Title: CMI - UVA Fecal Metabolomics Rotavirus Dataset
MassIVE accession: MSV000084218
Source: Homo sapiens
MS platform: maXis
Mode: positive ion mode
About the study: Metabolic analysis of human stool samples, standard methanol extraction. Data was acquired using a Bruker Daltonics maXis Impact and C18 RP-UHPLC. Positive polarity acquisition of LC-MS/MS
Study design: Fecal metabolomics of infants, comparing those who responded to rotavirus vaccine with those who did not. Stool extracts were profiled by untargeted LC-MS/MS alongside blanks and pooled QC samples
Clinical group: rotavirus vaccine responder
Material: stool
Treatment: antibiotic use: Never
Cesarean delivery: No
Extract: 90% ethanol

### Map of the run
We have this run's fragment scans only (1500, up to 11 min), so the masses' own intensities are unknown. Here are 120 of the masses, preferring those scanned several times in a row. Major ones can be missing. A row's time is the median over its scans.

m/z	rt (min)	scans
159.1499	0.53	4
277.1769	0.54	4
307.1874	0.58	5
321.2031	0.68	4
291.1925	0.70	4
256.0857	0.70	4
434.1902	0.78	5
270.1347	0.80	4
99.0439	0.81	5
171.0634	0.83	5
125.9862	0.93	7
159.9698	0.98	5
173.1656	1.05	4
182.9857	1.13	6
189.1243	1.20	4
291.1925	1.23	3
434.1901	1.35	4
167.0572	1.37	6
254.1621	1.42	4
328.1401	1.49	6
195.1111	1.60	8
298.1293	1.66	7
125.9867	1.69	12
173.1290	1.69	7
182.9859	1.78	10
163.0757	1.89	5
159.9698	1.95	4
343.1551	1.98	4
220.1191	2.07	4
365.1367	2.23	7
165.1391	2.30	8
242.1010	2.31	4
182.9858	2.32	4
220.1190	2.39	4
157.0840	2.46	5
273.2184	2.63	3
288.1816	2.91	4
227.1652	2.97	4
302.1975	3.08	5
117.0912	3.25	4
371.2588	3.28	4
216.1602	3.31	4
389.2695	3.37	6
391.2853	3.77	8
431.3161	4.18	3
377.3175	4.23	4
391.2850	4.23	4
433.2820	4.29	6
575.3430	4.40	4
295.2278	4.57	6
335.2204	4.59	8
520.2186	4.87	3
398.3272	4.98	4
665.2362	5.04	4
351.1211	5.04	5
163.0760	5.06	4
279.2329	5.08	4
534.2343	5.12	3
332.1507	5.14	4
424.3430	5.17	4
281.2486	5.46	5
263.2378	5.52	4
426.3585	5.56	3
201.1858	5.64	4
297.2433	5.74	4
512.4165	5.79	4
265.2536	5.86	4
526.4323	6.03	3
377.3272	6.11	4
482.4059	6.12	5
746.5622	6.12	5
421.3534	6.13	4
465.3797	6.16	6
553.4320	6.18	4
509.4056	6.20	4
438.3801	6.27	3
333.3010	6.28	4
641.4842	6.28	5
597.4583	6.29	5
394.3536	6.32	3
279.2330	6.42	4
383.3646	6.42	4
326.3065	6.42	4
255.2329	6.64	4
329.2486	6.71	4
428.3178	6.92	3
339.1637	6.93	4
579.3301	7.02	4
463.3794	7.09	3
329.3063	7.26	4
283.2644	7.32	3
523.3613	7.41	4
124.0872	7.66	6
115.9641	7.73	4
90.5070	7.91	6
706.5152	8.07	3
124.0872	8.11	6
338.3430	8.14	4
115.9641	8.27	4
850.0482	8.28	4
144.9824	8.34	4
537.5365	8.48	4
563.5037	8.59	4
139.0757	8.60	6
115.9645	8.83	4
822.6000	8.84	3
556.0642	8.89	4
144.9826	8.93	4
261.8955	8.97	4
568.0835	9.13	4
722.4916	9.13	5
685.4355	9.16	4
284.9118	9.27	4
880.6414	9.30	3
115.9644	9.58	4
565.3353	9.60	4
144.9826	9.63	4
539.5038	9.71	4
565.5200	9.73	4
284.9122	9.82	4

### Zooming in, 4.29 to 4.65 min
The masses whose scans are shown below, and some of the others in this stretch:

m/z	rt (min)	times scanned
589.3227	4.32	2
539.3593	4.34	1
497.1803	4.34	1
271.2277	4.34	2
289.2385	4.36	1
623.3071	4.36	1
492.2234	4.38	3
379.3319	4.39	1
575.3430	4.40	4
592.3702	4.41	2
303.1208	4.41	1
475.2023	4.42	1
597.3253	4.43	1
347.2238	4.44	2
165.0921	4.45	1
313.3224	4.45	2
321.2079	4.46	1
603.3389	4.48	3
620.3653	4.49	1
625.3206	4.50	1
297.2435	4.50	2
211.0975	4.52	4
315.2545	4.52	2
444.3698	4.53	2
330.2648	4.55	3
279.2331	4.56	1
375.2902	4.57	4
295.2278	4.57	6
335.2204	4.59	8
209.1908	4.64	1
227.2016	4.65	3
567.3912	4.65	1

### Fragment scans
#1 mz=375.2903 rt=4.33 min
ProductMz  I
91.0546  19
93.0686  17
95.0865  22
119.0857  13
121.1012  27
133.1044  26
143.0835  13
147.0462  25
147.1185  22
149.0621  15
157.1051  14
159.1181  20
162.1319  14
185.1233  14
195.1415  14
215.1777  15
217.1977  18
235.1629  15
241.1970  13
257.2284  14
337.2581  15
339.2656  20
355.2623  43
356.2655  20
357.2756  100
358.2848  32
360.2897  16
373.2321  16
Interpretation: Ion formula C24H39O3+; adduct and structure open.

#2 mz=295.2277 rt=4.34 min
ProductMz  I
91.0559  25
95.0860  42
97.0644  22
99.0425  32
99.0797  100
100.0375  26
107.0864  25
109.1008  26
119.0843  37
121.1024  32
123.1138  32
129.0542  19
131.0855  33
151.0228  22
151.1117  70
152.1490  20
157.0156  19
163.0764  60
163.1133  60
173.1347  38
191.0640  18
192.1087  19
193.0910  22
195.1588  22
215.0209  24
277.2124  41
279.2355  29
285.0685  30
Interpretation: Ion formula C18H31O3+; adduct and structure open. Some main peaks are unassigned, so the spectrum may be mixed.

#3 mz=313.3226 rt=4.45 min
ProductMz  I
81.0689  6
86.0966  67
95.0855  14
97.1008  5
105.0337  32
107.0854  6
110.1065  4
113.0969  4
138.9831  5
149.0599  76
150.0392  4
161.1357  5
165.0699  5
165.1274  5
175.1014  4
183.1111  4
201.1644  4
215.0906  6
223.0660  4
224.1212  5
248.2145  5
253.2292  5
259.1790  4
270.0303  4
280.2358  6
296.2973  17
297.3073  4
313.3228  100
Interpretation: Best ion formula, uncertain: C19H41N2O+.

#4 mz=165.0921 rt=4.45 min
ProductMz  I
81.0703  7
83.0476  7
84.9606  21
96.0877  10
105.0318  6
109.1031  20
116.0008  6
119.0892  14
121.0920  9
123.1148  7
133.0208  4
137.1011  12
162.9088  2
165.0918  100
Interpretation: Best ion formula, uncertain: C10H13O2+. Possibly formed in the source.

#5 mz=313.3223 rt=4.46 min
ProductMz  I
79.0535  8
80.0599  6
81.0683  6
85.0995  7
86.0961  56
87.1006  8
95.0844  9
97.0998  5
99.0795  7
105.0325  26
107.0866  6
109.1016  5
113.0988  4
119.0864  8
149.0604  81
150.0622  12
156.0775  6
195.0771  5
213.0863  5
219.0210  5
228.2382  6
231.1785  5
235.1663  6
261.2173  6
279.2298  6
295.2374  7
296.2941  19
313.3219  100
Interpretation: Likely formula C19H40N2O ([M+H]+, ion C19H41N2O+).

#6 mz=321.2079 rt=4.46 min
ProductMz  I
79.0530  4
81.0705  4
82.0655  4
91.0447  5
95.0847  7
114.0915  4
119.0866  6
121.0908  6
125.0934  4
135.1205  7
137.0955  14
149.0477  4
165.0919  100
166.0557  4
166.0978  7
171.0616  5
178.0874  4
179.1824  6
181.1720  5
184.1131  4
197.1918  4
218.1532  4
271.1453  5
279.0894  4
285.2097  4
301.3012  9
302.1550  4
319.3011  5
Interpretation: [M+H]+ of C19H28O4; a weak lead is 5'-Carboxy-alpha-chromanol, Cc1c(C)c2c(c(C)c1O)CCC(C)(CCCC(C)C(=O)O)O2 or something close to it.
Chance of each structure for C19H28O4 [M+H]+: 5'-Carboxy-alpha-chromanol, Cc1c(C)c2c(c(C)c1O)CCC(C)(CCCC(C)C(=O)O)O2: 0.45; Cc1c(C)c2c(c(C)c1O)CCC(C)(CCC(=O)OC(C)C)O2: 0.04; not listed: 0.51
Peak assignments: m/z 165.0919 C10H13O2+ loss of C9H16O2; m/z 119.0866 C9H11+

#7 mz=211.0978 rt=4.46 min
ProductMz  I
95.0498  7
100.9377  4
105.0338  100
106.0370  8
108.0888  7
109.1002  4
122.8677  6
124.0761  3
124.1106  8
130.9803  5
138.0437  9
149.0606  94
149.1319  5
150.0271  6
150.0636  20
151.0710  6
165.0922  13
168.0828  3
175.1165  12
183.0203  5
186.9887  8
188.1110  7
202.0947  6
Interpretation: [M+H]+ of C11H14O4; best candidate, uncertain: 2-(2-Hydroxyethoxy)ethyl benzoate, O=C(OCCOCCO)c1ccccc1. Likely class: Benzene and substituted derivatives. This scan alone may not settle the call.
Chance of each structure for C11H14O4 [M+H]+: 2-(2-Hydroxyethoxy)ethyl benzoate, O=C(OCCOCCO)c1ccccc1: 0.69; not listed: 0.31
Peak assignments: m/z 165.0922 C10H13O2+ loss of CH2O2; m/z 149.0606 C9H9O2+ loss of C2H6O2; m/z 105.0338 C7H5O+ loss of C4H10O3; m/z 95.0498 C6H7O+ loss of C5H8O3

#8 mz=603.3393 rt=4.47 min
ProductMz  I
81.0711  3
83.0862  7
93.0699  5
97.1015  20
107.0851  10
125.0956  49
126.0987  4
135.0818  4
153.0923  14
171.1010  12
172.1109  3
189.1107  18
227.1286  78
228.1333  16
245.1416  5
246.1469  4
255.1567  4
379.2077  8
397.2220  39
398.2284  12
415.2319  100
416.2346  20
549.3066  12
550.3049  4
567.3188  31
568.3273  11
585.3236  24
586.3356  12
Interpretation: Ion formula C30H51O12+; adduct and structure open.
Peak assignments: m/z 586.3356 C30H50O11+•; m/z 568.3273 C30H48O10+•; m/z 567.3188 C30H47O10+ loss of 2 H2O; m/z 549.3066 C30H45O9+ loss of 3 H2O; m/z 397.2220 C21H33O7+; m/z 227.1286 C12H19O4+; m/z 153.0923 C9H13O2+; m/z 135.0818 C9H11O+; m/z 125.0956 C8H13O+; m/z 107.0851 C8H11+; m/z 97.1015 C7H13+; m/z 93.0699 C7H9+; m/z 83.0862 C6H11+

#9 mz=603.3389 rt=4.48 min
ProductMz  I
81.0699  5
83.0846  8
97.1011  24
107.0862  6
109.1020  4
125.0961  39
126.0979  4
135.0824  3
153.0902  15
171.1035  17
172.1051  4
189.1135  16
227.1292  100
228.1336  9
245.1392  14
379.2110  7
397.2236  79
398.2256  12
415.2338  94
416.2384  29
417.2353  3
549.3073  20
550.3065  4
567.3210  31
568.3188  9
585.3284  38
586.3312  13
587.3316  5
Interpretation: Best ion formula, uncertain: C30H51O12+.
Peak assignments: m/z 585.3284 C30H49O11+ loss of H2O; m/z 549.3073 C30H45O9+ loss of 3 H2O; m/z 415.2338 C21H35O8+ loss of C9H16O4; m/z 397.2236 C21H33O7+; m/z 379.2110 C21H31O6+; m/z 245.1392 C12H21O5+; m/z 227.1292 C12H19O4+; m/z 189.1135 C9H17O4+; m/z 125.0961 C8H13O+; m/z 109.1020 C8H13+; m/z 107.0862 C8H11+; m/z 97.1011 C7H13+; m/z 81.0699 C6H9+

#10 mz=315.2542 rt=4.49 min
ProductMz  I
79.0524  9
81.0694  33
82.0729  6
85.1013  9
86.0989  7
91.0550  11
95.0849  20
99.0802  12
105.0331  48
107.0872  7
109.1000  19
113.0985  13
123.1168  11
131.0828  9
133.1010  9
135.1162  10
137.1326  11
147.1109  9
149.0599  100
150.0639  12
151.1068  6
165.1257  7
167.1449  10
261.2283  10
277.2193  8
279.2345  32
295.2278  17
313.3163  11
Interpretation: Ion formula C18H35O4+; adduct and structure open. This scan alone may not settle the call.

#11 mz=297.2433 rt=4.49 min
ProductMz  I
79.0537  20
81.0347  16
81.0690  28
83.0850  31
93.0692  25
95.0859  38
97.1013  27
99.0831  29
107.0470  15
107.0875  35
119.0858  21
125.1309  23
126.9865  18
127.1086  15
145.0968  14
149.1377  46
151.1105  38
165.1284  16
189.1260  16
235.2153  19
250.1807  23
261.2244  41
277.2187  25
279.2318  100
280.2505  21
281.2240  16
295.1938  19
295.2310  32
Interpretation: Ion formula C18H33O3+; adduct and structure open.

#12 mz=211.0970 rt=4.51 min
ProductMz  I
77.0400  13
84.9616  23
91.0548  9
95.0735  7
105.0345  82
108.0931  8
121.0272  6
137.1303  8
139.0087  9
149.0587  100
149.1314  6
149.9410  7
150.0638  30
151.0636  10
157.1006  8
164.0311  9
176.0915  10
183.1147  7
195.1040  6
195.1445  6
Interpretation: Ion formula C11H15O4+; adduct and structure open. This scan alone may not settle the call.

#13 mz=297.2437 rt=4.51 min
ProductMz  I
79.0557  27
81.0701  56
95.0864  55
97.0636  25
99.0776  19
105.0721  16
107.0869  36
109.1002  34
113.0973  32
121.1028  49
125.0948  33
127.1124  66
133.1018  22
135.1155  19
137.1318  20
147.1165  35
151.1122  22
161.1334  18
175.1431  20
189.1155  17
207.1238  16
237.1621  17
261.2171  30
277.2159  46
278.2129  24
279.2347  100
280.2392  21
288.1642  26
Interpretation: Ion formula C18H33O3+; adduct and structure open.

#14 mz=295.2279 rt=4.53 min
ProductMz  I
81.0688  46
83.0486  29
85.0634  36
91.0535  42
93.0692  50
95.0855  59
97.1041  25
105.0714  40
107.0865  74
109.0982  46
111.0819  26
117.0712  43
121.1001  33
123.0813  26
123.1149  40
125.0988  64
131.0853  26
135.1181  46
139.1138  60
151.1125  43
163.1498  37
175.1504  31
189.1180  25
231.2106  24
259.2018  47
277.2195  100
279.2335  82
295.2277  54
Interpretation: Ion formula C18H31O3+; adduct and structure open.

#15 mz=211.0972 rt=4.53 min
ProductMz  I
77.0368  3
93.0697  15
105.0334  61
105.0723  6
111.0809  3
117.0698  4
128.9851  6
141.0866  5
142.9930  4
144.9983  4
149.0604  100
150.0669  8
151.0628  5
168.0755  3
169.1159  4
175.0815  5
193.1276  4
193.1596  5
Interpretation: Likely formula C11H14O4 ([M+H]+, ion C11H15O4+). This scan alone may not settle the call.
Chance of each structure for C11H14O4 [M+H]+: 2-(2-Hydroxyethoxy)ethyl benzoate, O=C(OCCOCCO)c1ccccc1: 0.35; 2-(methoxymethoxy)ethyl benzoate, COCOCCOC(=O)c1ccccc1: 0.25; not listed: 0.40
Peak assignments: m/z 149.0604 C9H9O2+ loss of C2H6O2; m/z 117.0698 C9H9+ loss of C2H6O4; m/z 105.0334 C7H5O+ loss of C4H10O3; m/z 93.0697 C7H9+ loss of C4H6O4

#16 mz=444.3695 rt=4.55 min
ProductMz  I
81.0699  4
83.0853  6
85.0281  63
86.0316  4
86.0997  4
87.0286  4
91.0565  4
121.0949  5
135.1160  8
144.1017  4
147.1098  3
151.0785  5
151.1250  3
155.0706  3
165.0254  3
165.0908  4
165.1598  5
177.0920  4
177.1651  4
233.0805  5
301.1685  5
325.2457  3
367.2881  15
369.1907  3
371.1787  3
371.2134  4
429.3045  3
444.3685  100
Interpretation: acylcarnitine; CAR 18:0;O; C25H49NO5; [M+H]+.
Peak assignments: m/z 444.3685 C25H50NO5+ precursor; m/z 177.1651 C13H21+; m/z 177.0920 C11H13O2+; m/z 165.0908 C10H13O2+; m/z 155.0706 C8H11O3+; m/z 144.1017 C7H14NO2+; m/z 85.0281 C4H5O2+; m/z 83.0853 C6H11+; m/z 81.0699 C6H9+

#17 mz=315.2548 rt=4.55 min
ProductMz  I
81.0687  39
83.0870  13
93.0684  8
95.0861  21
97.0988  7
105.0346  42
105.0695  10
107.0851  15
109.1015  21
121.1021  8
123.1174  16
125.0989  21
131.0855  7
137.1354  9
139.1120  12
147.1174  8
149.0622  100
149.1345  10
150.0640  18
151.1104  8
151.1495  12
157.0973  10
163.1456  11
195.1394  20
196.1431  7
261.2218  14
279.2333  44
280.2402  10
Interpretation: Ion formula C18H35O4+; adduct and structure open. This scan alone may not settle the call.

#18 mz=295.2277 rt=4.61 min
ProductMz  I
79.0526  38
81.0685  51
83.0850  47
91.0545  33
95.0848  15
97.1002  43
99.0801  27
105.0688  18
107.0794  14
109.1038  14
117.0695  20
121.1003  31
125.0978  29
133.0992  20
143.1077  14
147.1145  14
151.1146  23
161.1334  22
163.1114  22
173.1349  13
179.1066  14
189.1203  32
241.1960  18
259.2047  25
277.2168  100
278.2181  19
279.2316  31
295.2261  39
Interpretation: Ion formula C18H31O3+; adduct and structure open.

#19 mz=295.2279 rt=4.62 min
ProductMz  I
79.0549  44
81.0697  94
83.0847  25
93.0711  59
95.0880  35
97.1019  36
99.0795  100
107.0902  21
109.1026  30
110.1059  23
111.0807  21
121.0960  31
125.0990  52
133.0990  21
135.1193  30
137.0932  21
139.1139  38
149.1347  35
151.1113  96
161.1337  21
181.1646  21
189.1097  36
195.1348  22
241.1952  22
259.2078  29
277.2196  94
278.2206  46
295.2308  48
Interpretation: Ion formula C18H31O3+; adduct and structure open. This scan alone may not settle the call.

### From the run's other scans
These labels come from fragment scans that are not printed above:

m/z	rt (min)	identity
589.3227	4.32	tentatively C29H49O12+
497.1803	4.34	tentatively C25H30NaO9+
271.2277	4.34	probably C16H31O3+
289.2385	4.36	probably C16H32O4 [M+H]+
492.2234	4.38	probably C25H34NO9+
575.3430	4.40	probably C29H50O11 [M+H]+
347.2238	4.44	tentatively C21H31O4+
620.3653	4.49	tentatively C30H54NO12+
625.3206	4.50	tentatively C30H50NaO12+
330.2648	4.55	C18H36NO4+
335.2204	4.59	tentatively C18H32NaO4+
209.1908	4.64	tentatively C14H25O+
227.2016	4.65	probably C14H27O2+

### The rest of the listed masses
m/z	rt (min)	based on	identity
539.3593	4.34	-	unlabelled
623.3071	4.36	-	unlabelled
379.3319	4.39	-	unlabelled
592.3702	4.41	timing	probably [M+NH4]+ of the molecule that gives 575.3430 (C29H50O11)
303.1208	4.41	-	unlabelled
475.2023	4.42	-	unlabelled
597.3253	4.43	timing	probably [M+Na]+ of the molecule that gives 575.3430 (C29H50O11)
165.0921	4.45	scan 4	tentatively C10H13O2+
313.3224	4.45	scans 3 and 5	probably C19H40N2O [M+H]+
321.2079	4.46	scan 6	tentatively 5'-Carboxy-alpha-chromanol or an isomer, C19H28O4 [M+H]+
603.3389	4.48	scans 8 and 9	C30H51O12+
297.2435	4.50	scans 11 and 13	probably C18H33O3+
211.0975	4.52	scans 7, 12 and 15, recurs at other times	tentatively 2-(2-Hydroxyethoxy)ethyl benzoate, C11H14O4 [M+H]+, usually a lab contaminant (perhaps background, or a peak's tail)
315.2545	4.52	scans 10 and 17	probably C18H35O4+
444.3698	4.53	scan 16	CAR 18:0;O, C25H49NO5 [M+H]+
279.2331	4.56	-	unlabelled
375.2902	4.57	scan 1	probably C24H39O3+
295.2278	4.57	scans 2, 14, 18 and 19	probably C18H31O3+ (the spectrum may be mixed)
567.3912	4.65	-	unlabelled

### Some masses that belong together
- At 4.40 min, 3 masses probably come from one molecule, C29H50O11: 575.3430 [M+H]+, 597.3253 [M+Na]+ and 592.3702 [M+NH4]+.